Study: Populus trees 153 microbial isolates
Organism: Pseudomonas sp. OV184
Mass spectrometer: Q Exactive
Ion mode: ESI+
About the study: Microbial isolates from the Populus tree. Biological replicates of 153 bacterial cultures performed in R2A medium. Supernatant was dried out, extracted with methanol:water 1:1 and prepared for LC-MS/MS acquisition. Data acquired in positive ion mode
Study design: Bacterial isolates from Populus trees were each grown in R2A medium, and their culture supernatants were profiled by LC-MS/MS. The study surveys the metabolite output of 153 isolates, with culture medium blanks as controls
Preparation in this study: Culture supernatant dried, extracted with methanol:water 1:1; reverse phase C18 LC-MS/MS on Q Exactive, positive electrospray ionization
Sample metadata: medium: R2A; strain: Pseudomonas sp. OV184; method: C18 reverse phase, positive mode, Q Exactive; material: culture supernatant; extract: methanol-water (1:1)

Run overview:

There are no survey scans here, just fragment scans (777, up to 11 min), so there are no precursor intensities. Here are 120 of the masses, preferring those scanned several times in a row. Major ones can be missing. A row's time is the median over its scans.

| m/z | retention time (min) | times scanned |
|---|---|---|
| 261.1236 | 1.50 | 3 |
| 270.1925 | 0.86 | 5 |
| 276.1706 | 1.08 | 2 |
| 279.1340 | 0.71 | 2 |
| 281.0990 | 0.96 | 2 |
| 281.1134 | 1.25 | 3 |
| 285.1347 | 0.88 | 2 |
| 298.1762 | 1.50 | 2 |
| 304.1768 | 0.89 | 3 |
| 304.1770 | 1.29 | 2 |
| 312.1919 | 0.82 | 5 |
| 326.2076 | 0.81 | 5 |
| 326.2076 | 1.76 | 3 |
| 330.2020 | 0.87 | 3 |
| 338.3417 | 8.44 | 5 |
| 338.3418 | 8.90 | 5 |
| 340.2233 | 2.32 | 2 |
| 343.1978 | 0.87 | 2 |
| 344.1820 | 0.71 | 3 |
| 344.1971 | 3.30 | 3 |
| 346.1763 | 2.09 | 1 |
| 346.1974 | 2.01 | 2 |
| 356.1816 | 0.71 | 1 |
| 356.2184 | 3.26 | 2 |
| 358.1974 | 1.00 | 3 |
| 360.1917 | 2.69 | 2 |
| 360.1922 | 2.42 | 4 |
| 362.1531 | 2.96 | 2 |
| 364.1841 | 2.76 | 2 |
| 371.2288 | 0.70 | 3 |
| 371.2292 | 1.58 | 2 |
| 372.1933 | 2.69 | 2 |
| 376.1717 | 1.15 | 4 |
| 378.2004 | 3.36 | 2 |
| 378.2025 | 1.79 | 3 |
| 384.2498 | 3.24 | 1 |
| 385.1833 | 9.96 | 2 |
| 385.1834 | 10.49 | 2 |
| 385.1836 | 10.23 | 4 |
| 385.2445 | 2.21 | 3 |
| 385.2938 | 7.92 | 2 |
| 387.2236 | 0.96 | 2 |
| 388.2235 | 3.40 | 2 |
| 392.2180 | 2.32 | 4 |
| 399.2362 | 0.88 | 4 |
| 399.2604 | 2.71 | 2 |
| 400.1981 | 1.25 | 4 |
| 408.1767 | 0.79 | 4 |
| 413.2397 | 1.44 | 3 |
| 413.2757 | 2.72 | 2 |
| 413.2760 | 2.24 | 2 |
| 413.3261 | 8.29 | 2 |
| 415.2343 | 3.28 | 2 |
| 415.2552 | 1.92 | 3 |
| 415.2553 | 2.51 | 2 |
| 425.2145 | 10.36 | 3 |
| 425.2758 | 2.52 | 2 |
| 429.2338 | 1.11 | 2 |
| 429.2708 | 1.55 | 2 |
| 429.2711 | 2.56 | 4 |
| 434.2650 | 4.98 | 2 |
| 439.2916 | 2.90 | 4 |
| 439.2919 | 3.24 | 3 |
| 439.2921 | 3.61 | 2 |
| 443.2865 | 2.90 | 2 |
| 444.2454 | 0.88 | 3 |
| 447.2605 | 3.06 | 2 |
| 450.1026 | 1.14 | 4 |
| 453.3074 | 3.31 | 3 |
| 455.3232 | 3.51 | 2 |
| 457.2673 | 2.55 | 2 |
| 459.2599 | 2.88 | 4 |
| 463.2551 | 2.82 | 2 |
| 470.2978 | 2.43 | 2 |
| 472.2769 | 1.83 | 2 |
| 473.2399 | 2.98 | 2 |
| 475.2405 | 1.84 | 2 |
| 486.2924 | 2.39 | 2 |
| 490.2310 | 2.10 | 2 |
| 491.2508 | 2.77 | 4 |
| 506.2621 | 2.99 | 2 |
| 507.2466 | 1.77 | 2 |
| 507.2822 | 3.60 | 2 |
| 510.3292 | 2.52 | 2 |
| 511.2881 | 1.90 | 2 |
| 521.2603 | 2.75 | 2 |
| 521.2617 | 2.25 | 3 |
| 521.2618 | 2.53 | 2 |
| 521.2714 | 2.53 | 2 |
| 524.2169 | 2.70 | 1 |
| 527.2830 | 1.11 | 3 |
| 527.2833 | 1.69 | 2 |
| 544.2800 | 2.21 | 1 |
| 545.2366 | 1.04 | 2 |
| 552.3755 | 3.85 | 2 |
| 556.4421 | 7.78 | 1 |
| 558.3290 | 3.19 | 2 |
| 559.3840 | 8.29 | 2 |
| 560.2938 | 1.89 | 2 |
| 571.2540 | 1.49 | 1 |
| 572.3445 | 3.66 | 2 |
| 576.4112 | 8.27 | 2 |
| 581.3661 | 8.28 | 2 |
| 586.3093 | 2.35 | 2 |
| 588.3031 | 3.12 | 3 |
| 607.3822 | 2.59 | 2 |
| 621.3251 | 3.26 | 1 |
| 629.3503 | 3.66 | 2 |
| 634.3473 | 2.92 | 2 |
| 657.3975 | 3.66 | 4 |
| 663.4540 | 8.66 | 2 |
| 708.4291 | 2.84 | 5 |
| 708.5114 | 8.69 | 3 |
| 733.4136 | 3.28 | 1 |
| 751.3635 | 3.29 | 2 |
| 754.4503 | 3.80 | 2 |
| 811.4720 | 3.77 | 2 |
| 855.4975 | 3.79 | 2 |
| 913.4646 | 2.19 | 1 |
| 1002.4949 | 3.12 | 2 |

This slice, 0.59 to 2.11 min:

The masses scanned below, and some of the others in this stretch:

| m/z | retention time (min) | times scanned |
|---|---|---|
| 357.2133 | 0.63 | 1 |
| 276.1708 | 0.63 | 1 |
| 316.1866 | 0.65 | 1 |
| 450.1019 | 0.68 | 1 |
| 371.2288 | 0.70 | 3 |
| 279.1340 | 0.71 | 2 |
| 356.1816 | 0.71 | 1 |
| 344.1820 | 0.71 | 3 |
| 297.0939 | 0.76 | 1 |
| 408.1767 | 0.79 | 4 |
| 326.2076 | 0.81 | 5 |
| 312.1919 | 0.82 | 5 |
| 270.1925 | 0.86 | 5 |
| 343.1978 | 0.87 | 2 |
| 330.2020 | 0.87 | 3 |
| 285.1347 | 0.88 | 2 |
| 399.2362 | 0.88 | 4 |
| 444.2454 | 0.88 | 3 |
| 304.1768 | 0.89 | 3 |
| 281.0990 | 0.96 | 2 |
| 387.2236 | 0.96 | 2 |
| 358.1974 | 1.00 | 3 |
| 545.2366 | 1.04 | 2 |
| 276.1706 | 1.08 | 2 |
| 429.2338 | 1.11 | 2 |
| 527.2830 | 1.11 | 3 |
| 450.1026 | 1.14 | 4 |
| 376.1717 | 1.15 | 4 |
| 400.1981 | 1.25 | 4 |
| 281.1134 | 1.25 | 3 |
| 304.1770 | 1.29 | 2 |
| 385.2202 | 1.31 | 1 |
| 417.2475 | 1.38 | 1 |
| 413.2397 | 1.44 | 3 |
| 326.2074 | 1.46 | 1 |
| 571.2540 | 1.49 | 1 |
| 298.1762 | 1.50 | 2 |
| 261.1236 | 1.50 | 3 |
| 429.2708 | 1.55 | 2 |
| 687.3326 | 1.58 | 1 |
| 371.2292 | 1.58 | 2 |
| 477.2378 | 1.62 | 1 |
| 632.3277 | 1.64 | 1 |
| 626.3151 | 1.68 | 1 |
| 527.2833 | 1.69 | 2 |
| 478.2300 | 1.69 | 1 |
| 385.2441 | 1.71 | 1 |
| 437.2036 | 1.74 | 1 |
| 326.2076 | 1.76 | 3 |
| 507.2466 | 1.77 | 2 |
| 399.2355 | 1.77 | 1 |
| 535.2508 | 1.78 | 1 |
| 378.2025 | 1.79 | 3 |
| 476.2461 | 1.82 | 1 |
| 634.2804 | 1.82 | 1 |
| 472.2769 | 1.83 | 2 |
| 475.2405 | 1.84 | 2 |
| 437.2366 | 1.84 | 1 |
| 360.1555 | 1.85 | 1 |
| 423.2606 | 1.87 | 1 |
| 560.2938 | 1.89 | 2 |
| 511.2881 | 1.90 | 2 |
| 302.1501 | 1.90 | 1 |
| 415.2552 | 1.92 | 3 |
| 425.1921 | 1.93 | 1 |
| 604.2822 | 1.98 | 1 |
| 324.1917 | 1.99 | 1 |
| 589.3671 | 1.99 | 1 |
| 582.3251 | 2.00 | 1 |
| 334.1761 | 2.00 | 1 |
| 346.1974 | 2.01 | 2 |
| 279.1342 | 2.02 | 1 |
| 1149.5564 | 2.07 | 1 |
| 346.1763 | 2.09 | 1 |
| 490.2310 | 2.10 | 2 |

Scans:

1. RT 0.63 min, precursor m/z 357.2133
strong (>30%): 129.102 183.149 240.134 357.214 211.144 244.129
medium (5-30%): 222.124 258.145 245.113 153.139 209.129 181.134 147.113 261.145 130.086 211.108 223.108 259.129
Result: Ion C16H29N4O5+, likely [M+H]+ of C16H28N4O5; structure open.
Fragment ions: 357.214 precursor | 261.145 C11H21N2O5+ loss of C5H8N2 | 259.129 C11H19N2O5+ loss of C5H10N2 | 258.145 C11H20N3O4+ loss of C5H9NO | 245.113 C10H17N2O5+ | 244.129 C10H18N3O4+ | 240.134 C11H18N3O3+ | 223.108 C11H15N2O3+ | 222.124 C11H16N3O2+ | 211.144 C11H19N2O2+ | 211.108 C10H15N2O3+ | 209.129 C11H17N2O2+ | 183.149 C10H19N2O+ | 181.134 C10H17N2O+ | 153.139 C9H17N2+ | 147.113 C6H15N2O2+ | 130.086 C6H12NO2+

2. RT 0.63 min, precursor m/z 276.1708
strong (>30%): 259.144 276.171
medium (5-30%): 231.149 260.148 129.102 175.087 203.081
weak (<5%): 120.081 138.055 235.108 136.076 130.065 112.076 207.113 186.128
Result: Ion C15H22N3O2+, likely [M+H]+ of C15H21N3O2; structure open. Class: Carboxylic acids and derivatives.
Fragment ions: 276.171 precursor | 259.144 C15H19N2O2+ loss of NH3 | 231.149 C14H19N2O+ loss of CH3NO | 203.081 C11H11N2O2+ loss of C4H11N | 175.087 C10H11N2O+ | 138.055 C7H8NO2+
Ranked candidates for C15H21N3O2 [M+H]+: 3-(4-aminobutyl)-6-benzylpiperazine-2,5-dione, NCCCCC1NC(=O)C(Cc2ccccc2)NC1=O: 39% | something else: 61%

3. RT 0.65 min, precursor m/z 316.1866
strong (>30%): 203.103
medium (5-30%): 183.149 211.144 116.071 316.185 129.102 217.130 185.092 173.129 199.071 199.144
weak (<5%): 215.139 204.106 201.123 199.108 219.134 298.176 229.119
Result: Ion C14H26N3O5+, likely [M+H]+ of C14H25N3O5; structure open.
Fragment ions: 316.185 precursor | 215.139 C10H19N2O3+ | 211.144 C11H19N2O2+ | 203.103 C8H15N2O4+ | 201.123 C9H17N2O3+ | 199.144 C10H19N2O2+ | 199.071 C8H11N2O4+ | 185.092 C8H13N2O3+ | 183.149 C10H19N2O+ | 173.129 C8H17N2O2+ | 116.071 C5H10NO2+

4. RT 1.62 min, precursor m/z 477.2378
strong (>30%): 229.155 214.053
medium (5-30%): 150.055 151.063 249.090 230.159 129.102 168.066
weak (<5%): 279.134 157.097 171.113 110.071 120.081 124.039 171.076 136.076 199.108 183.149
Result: Ion C20H37N4O7S+, likely [M+H]+ of C20H36N4O7S; structure open.
Fragment ions: 229.155 C11H21N2O3+ | 214.053 C9H12NO3S+ | 168.066 C8H10NO3+ | 151.063 C8H9NO2+• | 150.055 C8H8NO2+
Ranked candidates for C20H36N4O7S [M+H]+: CCC(C)C(NC(=O)C1CCCN1C(=O)C(CCS(C)=O)NC(=O)C(N)C(C)O)C(=O)O (in silico): 8% | CC(C)CC(NC(=O)C1CCCN1C(=O)C(CCS(C)=O)NC(=O)C(N)C(C)O)C(=O)O (in silico): 3% | something else: 89%

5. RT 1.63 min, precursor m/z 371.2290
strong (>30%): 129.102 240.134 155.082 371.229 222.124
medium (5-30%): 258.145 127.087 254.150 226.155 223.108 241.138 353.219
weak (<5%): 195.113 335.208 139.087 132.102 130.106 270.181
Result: Ion C17H31N4O5+, likely [M+H]+ of C17H30N4O5; structure open.
Fragment ions: 371.229 precursor | 353.219 C17H29N4O4+ loss of H2O | 335.208 C17H27N4O3+ loss of 2 H2O | 258.145 C11H20N3O4+ | 254.150 C12H20N3O3+ | 240.134 C11H18N3O3+ | 226.155 C11H20N3O2+ | 223.108 C11H15N2O3+ | 222.124 C11H16N3O2+ | 195.113 C10H15N2O2+ | 155.082 C7H11N2O2+ | 127.087 C6H11N2O+

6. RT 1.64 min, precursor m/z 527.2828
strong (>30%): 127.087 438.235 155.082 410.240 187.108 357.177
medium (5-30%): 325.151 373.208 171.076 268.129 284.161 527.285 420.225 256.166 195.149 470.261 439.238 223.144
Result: Ion C23H39N6O8+, likely [M+H]+ of C23H38N6O8; structure open.
Fragment ions: 527.285 precursor | 470.261 C21H36N5O7+ loss of C2H3NO | 438.235 C20H32N5O6+ loss of C3H7NO2 | 420.225 C20H30N5O5+ | 410.240 C19H32N5O5+ | 373.208 C16H29N4O6+ | 357.177 C15H25N4O6+ | 325.151 C14H21N4O5+ | 284.161 C13H22N3O4+ | 268.129 C12H18N3O4+ | 256.166 C12H22N3O3+ | 223.144 C12H19N2O2+ | 195.149 C11H19N2O+ | 187.108 C8H15N2O3+ | 171.076 C7H11N2O3+ | 155.082 C7H11N2O2+ | 127.087 C6H11N2O+

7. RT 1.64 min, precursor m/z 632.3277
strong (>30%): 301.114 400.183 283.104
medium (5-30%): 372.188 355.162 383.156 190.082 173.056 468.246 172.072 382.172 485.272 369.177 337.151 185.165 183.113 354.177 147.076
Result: Ion C26H46N7O11+, likely [M+H]+ of C26H45N7O11; structure open.
Fragment ions: 355.162 C15H23N4O6+ | 337.151 C15H21N4O5+ | 301.114 C11H17N4O6+ | 283.104 C11H15N4O5+ | 190.082 C6H12N3O4+ | 185.165 C10H21N2O+ | 183.113 C9H15N2O2+ | 173.056 C6H9N2O4+ | 172.072 C6H10N3O3+ | 147.076 C5H11N2O3+

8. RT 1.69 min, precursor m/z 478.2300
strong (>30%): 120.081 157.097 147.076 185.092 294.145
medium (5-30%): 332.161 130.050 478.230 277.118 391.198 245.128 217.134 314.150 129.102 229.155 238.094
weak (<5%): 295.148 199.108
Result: Ion C22H32N5O7+, likely [M+H]+ of C22H31N5O7; structure open.
Fragment ions: 478.230 precursor | 391.198 C19H27N4O5+ loss of C3H5NO2 | 332.161 C17H22N3O4+ | 314.150 C17H20N3O3+ | 294.145 C14H20N3O4+ | 277.118 C14H17N2O4+ | 245.128 C14H17N2O2+ | 238.094 C9H12N5O3+ | 229.155 C11H21N2O3+ | 217.134 C13H17N2O+ | 185.092 C8H13N2O3+ | 157.097 C7H13N2O2+ | 147.076 C5H11N2O3+ | 130.050 C5H8NO3+
Ranked candidates for C22H31N5O7 [M+H]+: NC(=O)CCC(NC(=O)C(Cc1ccccc1)NC(=O)C1CCCN1C(=O)C(N)CO)C(=O)O (in silico): 13% | something else: 87%

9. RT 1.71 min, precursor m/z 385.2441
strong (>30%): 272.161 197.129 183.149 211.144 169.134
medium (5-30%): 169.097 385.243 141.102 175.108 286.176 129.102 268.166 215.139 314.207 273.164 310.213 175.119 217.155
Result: Ion C18H33N4O5+, likely [M+H]+ of C18H32N4O5; structure open.
Fragment ions: 385.243 precursor | 314.207 C15H28N3O4+ loss of C3H5NO | 310.213 C16H28N3O3+ loss of C2H5NO2 | 286.176 C13H24N3O4+ loss of C5H9NO | 272.161 C12H22N3O4+ | 268.166 C13H22N3O3+ | 217.155 C10H21N2O3+ | 215.139 C10H19N2O3+ | 211.144 C11H19N2O2+ | 197.129 C10H17N2O2+ | 183.149 C10H19N2O+ | 175.119 C6H15N4O2+ | 175.108 C7H15N2O3+ | 169.134 C9H17N2O+ | 169.097 C8H13N2O2+ | 141.102 C7H13N2O+

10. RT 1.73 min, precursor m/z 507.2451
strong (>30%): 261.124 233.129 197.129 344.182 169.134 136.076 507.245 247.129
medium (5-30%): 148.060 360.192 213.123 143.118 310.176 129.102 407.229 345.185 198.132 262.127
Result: Ion C24H35N4O8+, likely [M+H]+ of C24H34N4O8; structure open.
Fragment ions: 507.245 precursor | 407.229 C20H31N4O5+ | 360.192 C19H26N3O4+ | 344.182 C15H26N3O6+ | 310.176 C15H24N3O4+ | 261.124 C14H17N2O3+ | 247.129 C10H19N2O5+ | 233.129 C13H17N2O2+ | 213.123 C10H17N2O3+ | 197.129 C10H17N2O2+ | 169.134 C9H17N2O+ | 148.060 C5H10NO4+ | 143.118 C7H15N2O+ | 136.076 C8H10NO+
Ranked candidates for C24H34N4O8 [M+H]+: CC(C)C(NC(=O)C1CCCN1C(=O)C(N)Cc1ccc(O)cc1)C(=O)NC(CCC(=O)O)C(=O)O (in silico): 16% | something else: 84%

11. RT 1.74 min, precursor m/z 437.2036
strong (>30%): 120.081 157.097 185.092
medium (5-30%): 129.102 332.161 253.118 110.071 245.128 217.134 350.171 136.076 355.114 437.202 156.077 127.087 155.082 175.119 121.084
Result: Formula candidates: C20H29N4O7+, score 0.50. If right, neutral C20H28N4O7, [M+H]+. If C20H29N4O7+: assigned product ions: 350.171 C17H24N3O5+, 332.161 C17H22N3O4+, 253.118 C12H17N2O4+, 245.128 C14H17N2O2+, 217.134 C13H17N2O+, 185.092 C8H13N2O3+, 175.119 C6H15N4O2+, 157.097 C7H13N2O2+, 156.077 C6H10N3O2+, 155.082 C7H11N2O2+, 136.076 C8H10NO+, 127.087 C6H11N2O+, 110.071 C5H8N3+.

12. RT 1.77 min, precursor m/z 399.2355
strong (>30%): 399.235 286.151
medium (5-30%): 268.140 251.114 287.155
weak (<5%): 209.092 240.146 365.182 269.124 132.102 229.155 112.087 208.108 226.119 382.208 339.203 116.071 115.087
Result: Ion C17H31N6O5+, likely [M+H]+ of C17H30N6O5; structure open.
Fragment ions: 399.235 precursor | 286.151 C11H20N5O4+ | 268.140 C11H18N5O3+ | 251.114 C11H15N4O3+ | 240.146 C10H18N5O2+ | 209.092 C10H13N2O3+

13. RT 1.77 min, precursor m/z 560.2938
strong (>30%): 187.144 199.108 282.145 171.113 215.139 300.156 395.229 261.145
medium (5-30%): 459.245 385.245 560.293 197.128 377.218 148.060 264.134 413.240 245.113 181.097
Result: Ion C24H42N5O10+, likely [M+H]+ of C24H41N5O10; structure open. Class: Polypeptides.
Fragment ions: 560.293 precursor | 459.245 C20H35N4O8+ | 413.240 C19H33N4O6+ | 300.156 C13H22N3O5+ | 282.145 C13H20N3O4+ | 264.134 C13H18N3O3+ | 261.145 C11H21N2O5+ | 245.113 C10H17N2O5+ | 215.139 C10H19N2O3+ | 199.108 C9H15N2O3+ | 197.128 C10H17N2O2+ | 187.144 C9H19N2O2+ | 181.097 C9H13N2O2+ | 171.113 C8H15N2O2+ | 148.060 C5H10NO4+

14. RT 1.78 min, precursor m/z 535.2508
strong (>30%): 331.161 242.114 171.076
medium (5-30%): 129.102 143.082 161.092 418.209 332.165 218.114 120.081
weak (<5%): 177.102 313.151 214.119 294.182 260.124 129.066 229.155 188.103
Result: Ion C24H35N6O8+, likely [M+H]+ of C24H34N6O8; structure open.
Fragment ions: 418.209 C20H28N5O5+ | 331.161 C13H23N4O6+ | 313.151 C13H21N4O5+ | 294.182 C15H24N3O3+ | 260.124 C10H18N3O5+ | 242.114 C10H16N3O4+ | 229.155 C11H21N2O3+ | 218.114 C8H16N3O4+ | 214.119 C9H16N3O3+ | 177.102 C10H13N2O+ | 171.076 C7H11N2O3+ | 161.092 C6H13N2O3+ | 143.082 C6H11N2O2+ | 129.066 C5H9N2O2+

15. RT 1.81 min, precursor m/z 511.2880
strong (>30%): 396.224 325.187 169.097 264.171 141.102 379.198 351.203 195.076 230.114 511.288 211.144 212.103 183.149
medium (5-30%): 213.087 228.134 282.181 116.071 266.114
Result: Ion C23H39N6O7+, likely [M+H]+ of C23H38N6O7; structure open.
Fragment ions: 511.288 precursor | 396.224 C18H30N5O5+ | 379.198 C18H27N4O5+ | 351.203 C17H27N4O4+ | 325.187 C15H25N4O4+ | 282.181 C14H24N3O3+ | 266.114 C12H16N3O4+ | 264.171 C14H22N3O2+ | 230.114 C9H16N3O4+ | 228.134 C10H18N3O3+ | 213.087 C9H13N2O4+ | 212.103 C9H14N3O3+ | 211.144 C11H19N2O2+ | 195.076 C9H11N2O3+ | 183.149 C10H19N2O+ | 169.097 C8H13N2O2+ | 141.102 C7H13N2O+ | 116.071 C5H10NO2+

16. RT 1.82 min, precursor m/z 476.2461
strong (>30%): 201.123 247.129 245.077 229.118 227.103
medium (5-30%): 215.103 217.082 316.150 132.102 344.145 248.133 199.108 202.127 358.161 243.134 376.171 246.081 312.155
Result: Low-mass fragments fit 132.102 C6H14NO2+.

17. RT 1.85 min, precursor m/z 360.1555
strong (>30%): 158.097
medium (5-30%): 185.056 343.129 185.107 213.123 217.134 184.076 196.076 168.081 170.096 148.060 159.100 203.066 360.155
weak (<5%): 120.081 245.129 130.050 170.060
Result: Ion C18H22N3O5+, likely [M+H]+ of C18H21N3O5; structure open.
Fragment ions: 360.155 precursor | 343.129 C18H19N2O5+ loss of NH3 | 245.129 C14H17N2O2+ | 217.134 C13H17N2O+ | 213.123 C10H17N2O3+ | 203.066 C7H11N2O5+ | 196.076 C13H10NO+ | 185.107 C12H13N2+ | 185.056 C7H9N2O4+ | 184.076 C12H10NO+ | 170.096 C12H12N+ | 168.081 C12H10N+ | 158.097 C11H12N+ | 148.060 C5H10NO4+
Ranked candidates for C18H21N3O5 [M+H]+: CC1NC(C(=O)NC(CCC(=O)O)C(=O)O)Cc2c1[nH]c1ccccc21 (in silico): 14% | something else: 86%

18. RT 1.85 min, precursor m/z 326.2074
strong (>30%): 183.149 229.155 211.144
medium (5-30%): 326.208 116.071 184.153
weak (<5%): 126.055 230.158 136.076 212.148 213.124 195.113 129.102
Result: Ion formula C16H28N3O4+; adduct and structure open. May be an in-source fragment.
Fragment ions: 326.208 precursor | 229.155 C11H21N2O3+ loss of C5H7NO | 211.144 C11H19N2O2+ | 183.149 C10H19N2O+ | 116.071 C5H10NO2+

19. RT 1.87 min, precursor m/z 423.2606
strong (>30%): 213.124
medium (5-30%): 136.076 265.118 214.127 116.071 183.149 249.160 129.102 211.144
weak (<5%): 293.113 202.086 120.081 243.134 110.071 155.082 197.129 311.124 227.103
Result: Ion C21H35N4O5+, likely [M+H]+ of C21H34N4O5; structure open.
Fragment ions: 265.118 C13H17N2O4+ | 249.160 C14H21N2O2+ | 213.124 C10H17N2O3+ | 211.144 C11H19N2O2+ | 183.149 C10H19N2O+ | 136.076 C8H10NO+ | 116.071 C5H10NO2+
Ranked candidates for C21H34N4O5 [M+H]+: CCC(C)C(NC(=O)C1CCCN1)C(=O)N1CCCC1C(=O)N1CCCC1C(=O)O (in silico): 7% | CC(C)CC(NC(=O)C1CCCN1)C(=O)N1CCCC1C(=O)N1CCCC1C(=O)O (in silico): 5% | something else: 88%

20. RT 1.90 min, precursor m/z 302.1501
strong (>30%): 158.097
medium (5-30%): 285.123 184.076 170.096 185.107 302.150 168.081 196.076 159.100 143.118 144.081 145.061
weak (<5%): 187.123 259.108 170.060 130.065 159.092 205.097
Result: Ion C16H20N3O3+, likely [M+H]+ of C16H19N3O3; structure open.
Fragment ions: 302.150 precursor | 285.123 C16H17N2O3+ loss of NH3 | 196.076 C13H10NO+ | 187.123 C12H15N2+ | 185.107 C12H13N2+ | 184.076 C12H10NO+ | 170.096 C12H12N+ | 168.081 C12H10N+ | 158.097 C11H12N+ | 145.061 C5H9N2O3+ | 144.081 C10H10N+ | 143.118 C7H15N2O+
Ranked candidates for C16H19N3O3 [M+H]+: CC(NC(=O)C1Cc2c([nH]c3ccccc23)C(C)N1)C(=O)O (in silico): 16% | something else: 84%

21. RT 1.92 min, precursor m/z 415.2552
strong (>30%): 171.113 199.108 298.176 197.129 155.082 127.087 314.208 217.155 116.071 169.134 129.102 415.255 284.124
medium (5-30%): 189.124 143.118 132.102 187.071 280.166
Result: Ion C19H35N4O6+, likely [M+H]+ of C19H34N4O6; structure open.
Fragment ions: 415.255 precursor | 314.208 C15H28N3O4+ | 298.176 C14H24N3O4+ | 284.124 C12H18N3O5+ | 280.166 C14H22N3O3+ | 217.155 C10H21N2O3+ | 199.108 C9H15N2O3+ | 197.129 C10H17N2O2+ | 189.124 C8H17N2O3+ | 187.071 C7H11N2O4+ | 171.113 C8H15N2O2+ | 169.134 C9H17N2O+ | 155.082 C7H11N2O2+ | 143.118 C7H15N2O+ | 132.102 C6H14NO2+ | 127.087 C6H11N2O+ | 116.071 C5H10NO2+

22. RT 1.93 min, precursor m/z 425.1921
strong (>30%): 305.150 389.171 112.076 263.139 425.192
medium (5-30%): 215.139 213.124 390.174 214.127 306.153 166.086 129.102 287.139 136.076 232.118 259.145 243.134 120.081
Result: Ion C20H29N2O8+, likely [M+H]+ of C20H28N2O8; structure open. Class: Carboxylic acids and derivatives.
Fragment ions: 425.192 precursor | 389.171 C20H25N2O6+ loss of 2 H2O | 305.150 C16H21N2O4+ | 287.139 C16H19N2O3+ | 263.139 C14H19N2O3+ | 259.145 C15H19N2O2+ | 243.134 C11H19N2O4+ | 232.118 C10H18NO5+ | 215.139 C10H19N2O3+ | 213.124 C10H17N2O3+ | 166.086 C9H12NO2+ | 136.076 C8H10NO+ | 112.076 C6H10NO+

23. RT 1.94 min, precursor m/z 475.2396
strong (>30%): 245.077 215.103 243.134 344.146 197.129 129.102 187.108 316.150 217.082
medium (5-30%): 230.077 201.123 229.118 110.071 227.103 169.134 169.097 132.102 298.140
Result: Ion C20H35N4O9+, likely [M+H]+ of C20H34N4O9; structure open.
Fragment ions: 344.146 C14H22N3O7+ | 316.150 C13H22N3O6+ | 298.140 C13H20N3O5+ | 245.077 C9H13N2O6+ | 243.134 C11H19N2O4+ | 230.077 C8H12N3O5+ | 229.118 C10H17N2O4+ | 227.103 C10H15N2O4+ | 217.082 C8H13N2O5+ | 215.103 C9H15N2O4+ | 201.123 C9H17N2O3+ | 197.129 C10H17N2O2+ | 187.108 C8H15N2O3+ | 169.134 C9H17N2O+ | 169.097 C8H13N2O2+ | 132.102 C6H14NO2+ | 110.071 C5H8N3+

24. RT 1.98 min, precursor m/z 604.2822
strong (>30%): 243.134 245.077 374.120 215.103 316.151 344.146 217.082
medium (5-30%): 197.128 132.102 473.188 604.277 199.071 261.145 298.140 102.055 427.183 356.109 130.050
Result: Ion C25H42N5O12+, likely [M+H]+ of C25H41N5O12; structure open.
Fragment ions: 604.277 precursor | 473.188 C19H29N4O10+ | 374.120 C14H20N3O9+ | 356.109 C14H18N3O8+ | 344.146 C14H22N3O7+ | 316.151 C13H22N3O6+ | 298.140 C13H20N3O5+ | 261.145 C11H21N2O5+ | 245.077 C9H13N2O6+ | 243.134 C11H19N2O4+ | 217.082 C8H13N2O5+ | 215.103 C9H15N2O4+ | 199.071 C8H11N2O4+ | 197.128 C10H17N2O2+ | 132.102 C6H14NO2+ | 130.050 C5H8NO3+ | 102.055 C4H8NO2+

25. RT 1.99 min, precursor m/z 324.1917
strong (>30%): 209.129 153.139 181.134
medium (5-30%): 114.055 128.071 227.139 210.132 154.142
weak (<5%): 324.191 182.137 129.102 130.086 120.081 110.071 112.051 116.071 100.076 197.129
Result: Ion C16H26N3O4+, likely [M+H]+ of C16H25N3O4; structure open. Class: Carboxylic acids and derivatives.
Fragment ions: 324.191 precursor | 227.139 C11H19N2O3+ loss of C5H7NO | 209.129 C11H17N2O2+ | 181.134 C10H17N2O+ | 153.139 C9H17N2+ | 128.071 C6H10NO2+ | 114.055 C5H8NO2+

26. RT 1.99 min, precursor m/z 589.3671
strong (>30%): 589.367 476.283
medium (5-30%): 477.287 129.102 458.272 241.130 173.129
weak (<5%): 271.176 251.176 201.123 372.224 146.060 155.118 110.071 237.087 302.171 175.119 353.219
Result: Ion C25H49N8O8+, likely [M+H]+ of C25H48N8O8; structure open.
Fragment ions: 589.367 precursor | 476.283 C19H38N7O7+ | 458.272 C19H36N7O6+ | 372.224 C16H30N5O5+ | 353.219 C17H29N4O4+ | 302.171 C13H24N3O5+ | 271.176 C12H23N4O3+ | 251.176 C14H23N2O2+ | 241.130 C10H17N4O3+ | 237.087 C11H13N2O4+ | 201.123 C9H17N2O3+ | 175.119 C6H15N4O2+ | 173.129 C8H17N2O2+ | 155.118 C8H15N2O+ | 146.060 C9H8NO+ | 110.071 C5H8N3+

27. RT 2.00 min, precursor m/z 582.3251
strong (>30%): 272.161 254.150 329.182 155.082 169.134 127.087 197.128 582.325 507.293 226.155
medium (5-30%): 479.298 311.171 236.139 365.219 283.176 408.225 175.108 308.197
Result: Ion C26H44N7O8+, likely [M+H]+ of C26H43N7O8; structure open.
Fragment ions: 582.325 precursor | 507.293 C24H39N6O6+ loss of C2H5NO2 | 479.298 C23H39N6O5+ | 408.225 C19H30N5O5+ | 329.182 C14H25N4O5+ | 308.197 C16H26N3O3+ | 272.161 C12H22N3O4+ | 254.150 C12H20N3O3+ | 236.139 C12H18N3O2+ | 226.155 C11H20N3O2+ | 197.128 C10H17N2O2+ | 175.108 C7H15N2O3+ | 169.134 C9H17N2O+ | 155.082 C7H11N2O2+ | 127.087 C6H11N2O+

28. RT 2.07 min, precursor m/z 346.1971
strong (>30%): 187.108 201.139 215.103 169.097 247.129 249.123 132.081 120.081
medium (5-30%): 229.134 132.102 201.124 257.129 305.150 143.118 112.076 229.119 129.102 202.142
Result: [M+H]+ of C15H27N3O6; a weak lead is Ile-Asp-Val, CCC(C)C(N)C(=O)NC(CC(=O)O)C(=O)NC(C(=O)O)C(C)C or something close to it.
Fragment ions: 257.129 C15H17N2O2+ | 249.123 C13H17N2O3+ | 247.129 C10H19N2O5+ loss of C5H9NO | 229.134 C14H17N2O+ | 229.119 C10H17N2O4+ | 215.103 C9H15N2O4+ | 201.139 C13H17N2+ | 201.124 C9H17N2O3+ | 187.108 C8H15N2O3+ | 169.097 C8H13N2O2+ | 143.118 C7H15N2O+ | 132.102 C6H14NO2+ | 132.081 C9H10N+ | 112.076 C6H10NO+

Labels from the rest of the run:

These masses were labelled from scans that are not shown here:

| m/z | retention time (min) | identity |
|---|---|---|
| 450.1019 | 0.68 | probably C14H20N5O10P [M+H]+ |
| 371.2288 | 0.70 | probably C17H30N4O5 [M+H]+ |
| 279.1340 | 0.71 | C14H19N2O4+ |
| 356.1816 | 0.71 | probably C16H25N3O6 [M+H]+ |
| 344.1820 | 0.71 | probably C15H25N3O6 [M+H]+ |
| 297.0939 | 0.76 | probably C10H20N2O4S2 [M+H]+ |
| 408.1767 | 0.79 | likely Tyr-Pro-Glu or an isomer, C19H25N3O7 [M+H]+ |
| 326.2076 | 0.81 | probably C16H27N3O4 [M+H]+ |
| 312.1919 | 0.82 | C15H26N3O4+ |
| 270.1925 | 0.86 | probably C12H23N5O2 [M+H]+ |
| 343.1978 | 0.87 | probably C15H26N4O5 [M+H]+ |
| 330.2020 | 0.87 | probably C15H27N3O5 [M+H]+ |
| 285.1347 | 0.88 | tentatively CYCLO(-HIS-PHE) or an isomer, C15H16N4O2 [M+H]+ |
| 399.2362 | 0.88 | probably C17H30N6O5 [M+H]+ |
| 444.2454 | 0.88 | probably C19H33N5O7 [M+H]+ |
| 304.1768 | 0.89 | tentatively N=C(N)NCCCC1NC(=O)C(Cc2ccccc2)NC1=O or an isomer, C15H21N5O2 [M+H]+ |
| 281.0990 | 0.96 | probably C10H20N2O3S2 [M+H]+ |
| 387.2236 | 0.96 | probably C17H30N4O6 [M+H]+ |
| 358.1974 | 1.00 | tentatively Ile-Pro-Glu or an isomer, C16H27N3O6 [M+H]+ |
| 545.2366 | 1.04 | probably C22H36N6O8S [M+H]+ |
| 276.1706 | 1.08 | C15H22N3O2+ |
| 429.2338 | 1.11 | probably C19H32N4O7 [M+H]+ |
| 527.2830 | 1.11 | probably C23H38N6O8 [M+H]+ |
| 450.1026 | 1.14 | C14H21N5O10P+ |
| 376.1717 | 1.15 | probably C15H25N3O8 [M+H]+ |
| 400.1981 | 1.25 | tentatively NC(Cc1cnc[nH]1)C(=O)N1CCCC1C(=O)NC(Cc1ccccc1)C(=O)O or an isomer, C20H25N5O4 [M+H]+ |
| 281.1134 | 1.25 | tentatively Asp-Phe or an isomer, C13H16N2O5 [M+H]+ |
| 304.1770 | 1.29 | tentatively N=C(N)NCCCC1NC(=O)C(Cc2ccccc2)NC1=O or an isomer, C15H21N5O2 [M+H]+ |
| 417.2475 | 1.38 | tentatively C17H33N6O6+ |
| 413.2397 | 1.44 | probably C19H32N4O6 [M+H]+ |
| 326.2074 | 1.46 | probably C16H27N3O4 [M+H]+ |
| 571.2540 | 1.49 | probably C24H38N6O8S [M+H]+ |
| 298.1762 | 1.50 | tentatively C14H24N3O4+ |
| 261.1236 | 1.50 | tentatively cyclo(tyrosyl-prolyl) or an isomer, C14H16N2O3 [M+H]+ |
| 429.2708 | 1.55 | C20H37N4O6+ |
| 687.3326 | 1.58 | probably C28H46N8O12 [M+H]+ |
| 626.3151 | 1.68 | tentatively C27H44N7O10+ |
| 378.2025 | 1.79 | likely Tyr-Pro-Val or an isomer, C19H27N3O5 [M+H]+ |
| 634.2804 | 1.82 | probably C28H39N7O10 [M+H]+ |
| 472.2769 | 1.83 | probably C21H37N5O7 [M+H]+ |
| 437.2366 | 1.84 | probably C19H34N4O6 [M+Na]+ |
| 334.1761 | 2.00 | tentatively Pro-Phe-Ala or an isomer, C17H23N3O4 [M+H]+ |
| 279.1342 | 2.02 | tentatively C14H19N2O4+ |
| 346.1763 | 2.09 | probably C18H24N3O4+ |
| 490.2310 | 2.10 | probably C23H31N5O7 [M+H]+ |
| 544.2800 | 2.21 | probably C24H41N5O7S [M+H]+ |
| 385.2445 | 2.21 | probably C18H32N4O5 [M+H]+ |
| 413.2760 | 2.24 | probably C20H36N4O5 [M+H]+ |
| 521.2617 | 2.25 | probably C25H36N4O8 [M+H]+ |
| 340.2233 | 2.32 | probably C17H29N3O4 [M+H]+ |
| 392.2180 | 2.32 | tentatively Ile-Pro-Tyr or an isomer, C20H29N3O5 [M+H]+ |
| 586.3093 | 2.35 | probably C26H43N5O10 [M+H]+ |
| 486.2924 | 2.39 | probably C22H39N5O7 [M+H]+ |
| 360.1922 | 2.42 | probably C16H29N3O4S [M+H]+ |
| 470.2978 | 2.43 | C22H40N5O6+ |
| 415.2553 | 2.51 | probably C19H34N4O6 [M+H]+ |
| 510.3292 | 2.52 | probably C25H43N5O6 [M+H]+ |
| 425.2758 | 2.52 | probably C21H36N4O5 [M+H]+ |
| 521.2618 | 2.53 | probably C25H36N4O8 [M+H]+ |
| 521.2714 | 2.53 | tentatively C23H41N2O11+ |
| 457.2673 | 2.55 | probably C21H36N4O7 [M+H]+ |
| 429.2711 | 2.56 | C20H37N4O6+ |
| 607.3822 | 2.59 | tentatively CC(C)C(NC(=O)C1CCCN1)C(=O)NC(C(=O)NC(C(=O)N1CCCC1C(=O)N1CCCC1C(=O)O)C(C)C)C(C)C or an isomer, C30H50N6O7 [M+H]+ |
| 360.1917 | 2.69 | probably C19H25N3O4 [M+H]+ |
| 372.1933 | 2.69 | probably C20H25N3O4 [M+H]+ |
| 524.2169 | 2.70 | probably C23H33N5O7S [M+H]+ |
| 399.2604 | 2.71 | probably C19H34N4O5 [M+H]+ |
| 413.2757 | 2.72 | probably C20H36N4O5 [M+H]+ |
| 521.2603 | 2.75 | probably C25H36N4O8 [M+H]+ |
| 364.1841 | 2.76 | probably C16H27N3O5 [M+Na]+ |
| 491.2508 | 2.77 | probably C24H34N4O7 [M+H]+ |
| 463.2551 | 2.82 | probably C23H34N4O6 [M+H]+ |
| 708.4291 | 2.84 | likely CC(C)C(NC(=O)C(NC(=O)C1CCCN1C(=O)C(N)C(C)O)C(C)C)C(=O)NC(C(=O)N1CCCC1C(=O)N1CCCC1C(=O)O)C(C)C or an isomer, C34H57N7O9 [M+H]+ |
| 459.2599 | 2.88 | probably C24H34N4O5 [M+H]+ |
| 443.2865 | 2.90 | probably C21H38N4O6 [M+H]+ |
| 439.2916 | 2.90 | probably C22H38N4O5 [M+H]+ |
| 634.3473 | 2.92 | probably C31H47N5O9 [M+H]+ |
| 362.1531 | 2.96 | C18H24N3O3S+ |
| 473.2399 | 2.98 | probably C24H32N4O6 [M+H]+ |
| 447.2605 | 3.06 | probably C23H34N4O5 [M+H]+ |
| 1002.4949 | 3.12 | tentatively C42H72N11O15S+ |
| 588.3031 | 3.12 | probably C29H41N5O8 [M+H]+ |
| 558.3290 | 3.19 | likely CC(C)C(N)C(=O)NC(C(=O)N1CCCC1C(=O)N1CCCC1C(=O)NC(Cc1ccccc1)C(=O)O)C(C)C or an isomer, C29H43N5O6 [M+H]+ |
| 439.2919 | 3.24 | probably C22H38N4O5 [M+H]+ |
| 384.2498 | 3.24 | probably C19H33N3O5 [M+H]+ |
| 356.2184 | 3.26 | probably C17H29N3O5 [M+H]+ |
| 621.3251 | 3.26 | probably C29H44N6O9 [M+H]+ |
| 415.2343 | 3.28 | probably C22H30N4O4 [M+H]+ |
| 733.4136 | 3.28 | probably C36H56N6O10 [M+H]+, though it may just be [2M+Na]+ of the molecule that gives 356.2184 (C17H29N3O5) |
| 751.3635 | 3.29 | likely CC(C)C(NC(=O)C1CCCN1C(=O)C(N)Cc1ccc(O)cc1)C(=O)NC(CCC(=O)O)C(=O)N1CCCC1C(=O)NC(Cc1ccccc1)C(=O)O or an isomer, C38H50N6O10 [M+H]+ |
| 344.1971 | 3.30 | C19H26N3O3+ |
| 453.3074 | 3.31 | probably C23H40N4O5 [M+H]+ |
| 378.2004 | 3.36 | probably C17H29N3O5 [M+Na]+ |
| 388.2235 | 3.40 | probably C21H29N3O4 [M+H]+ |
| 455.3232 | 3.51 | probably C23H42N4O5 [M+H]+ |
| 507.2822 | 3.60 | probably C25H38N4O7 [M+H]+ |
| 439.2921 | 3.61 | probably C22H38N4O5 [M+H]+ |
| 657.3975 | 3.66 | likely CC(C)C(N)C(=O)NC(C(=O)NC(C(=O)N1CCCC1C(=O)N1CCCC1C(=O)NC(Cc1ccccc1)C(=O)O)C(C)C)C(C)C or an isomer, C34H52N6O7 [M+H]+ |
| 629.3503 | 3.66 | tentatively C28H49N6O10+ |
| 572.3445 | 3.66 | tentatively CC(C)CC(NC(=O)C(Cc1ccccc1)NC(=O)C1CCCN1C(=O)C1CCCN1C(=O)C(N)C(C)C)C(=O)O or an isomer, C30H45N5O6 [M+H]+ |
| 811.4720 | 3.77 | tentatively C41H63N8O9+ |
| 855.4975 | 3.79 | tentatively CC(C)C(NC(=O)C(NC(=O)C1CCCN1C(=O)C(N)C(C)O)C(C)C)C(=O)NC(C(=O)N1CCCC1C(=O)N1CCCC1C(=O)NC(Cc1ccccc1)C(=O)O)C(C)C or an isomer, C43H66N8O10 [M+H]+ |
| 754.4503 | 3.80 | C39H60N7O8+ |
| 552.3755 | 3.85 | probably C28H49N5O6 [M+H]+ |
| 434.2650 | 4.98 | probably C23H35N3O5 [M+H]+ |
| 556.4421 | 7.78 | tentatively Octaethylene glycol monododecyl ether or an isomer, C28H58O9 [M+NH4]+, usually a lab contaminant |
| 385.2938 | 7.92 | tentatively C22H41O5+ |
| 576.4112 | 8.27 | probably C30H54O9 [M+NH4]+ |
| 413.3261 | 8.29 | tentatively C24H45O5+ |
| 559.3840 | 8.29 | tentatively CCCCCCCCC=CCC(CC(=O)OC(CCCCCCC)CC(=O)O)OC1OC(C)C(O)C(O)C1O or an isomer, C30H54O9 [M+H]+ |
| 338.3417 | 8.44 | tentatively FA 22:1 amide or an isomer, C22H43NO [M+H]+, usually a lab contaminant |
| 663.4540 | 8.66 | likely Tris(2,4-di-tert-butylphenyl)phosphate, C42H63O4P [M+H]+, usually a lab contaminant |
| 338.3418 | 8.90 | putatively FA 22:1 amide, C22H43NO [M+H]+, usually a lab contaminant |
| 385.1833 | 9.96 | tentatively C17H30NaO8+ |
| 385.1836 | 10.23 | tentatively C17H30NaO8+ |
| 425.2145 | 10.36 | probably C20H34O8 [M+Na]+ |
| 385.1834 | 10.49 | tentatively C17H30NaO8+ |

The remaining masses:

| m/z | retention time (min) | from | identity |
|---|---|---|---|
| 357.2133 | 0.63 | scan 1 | probably C16H28N4O5 [M+H]+ |
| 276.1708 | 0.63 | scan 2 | probably C15H21N3O2 [M+H]+ |
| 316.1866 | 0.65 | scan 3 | probably C14H25N3O5 [M+H]+ |
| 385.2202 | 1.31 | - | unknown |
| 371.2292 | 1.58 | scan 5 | probably C17H30N4O5 [M+H]+ |
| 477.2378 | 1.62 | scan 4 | probably C20H36N4O7S [M+H]+ |
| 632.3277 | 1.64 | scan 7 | probably C26H45N7O11 [M+H]+ |
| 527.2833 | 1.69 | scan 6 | probably C23H38N6O8 [M+H]+ |
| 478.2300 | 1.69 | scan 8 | probably C22H31N5O7 [M+H]+ |
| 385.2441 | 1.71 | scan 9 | probably C18H32N4O5 [M+H]+ |
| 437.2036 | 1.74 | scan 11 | unknown |
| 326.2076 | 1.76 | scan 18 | C16H28N3O4+ |
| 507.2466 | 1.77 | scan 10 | probably C24H34N4O8 [M+H]+ |
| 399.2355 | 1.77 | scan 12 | probably C17H30N6O5 [M+H]+ |
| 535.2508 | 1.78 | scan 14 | probably C24H34N6O8 [M+H]+ |
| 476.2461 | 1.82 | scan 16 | unknown |
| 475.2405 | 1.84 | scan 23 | probably C20H34N4O9 [M+H]+ |
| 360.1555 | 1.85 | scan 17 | probably C18H21N3O5 [M+H]+ |
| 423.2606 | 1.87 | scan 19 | probably C21H34N4O5 [M+H]+ |
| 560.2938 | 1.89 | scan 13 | probably C24H41N5O10 [M+H]+ |
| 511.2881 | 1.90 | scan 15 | probably C23H38N6O7 [M+H]+ |
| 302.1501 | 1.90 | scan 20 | probably C16H19N3O3 [M+H]+ |
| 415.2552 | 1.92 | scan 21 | probably C19H34N4O6 [M+H]+ |
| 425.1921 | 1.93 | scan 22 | probably C20H28N2O8 [M+H]+ |
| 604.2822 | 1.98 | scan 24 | probably C25H41N5O12 [M+H]+ |
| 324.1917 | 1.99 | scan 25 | probably C16H25N3O4 [M+H]+ |
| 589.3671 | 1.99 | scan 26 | probably C25H48N8O8 [M+H]+ |
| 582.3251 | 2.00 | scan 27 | probably C26H43N7O8 [M+H]+ |
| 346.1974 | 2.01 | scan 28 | tentatively Ile-Asp-Val or an isomer, C15H27N3O6 [M+H]+ |
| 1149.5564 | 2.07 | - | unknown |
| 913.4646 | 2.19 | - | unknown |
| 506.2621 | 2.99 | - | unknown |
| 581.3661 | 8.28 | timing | probably [M+Na]+ of the molecule that gives 559.3840 (C30H54O9) |
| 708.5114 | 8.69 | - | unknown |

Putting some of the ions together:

- At 8.29 min, 2 masses probably come from one molecule, tentatively CCCCCCCCC=CCC(CC(=O)OC(CCCCCCC)CC(=O)O)OC1OC(C)C(O)C(O)C1O or an isomer (C30H54O9): 559.3840 [M+H]+ and 581.3661 [M+Na]+.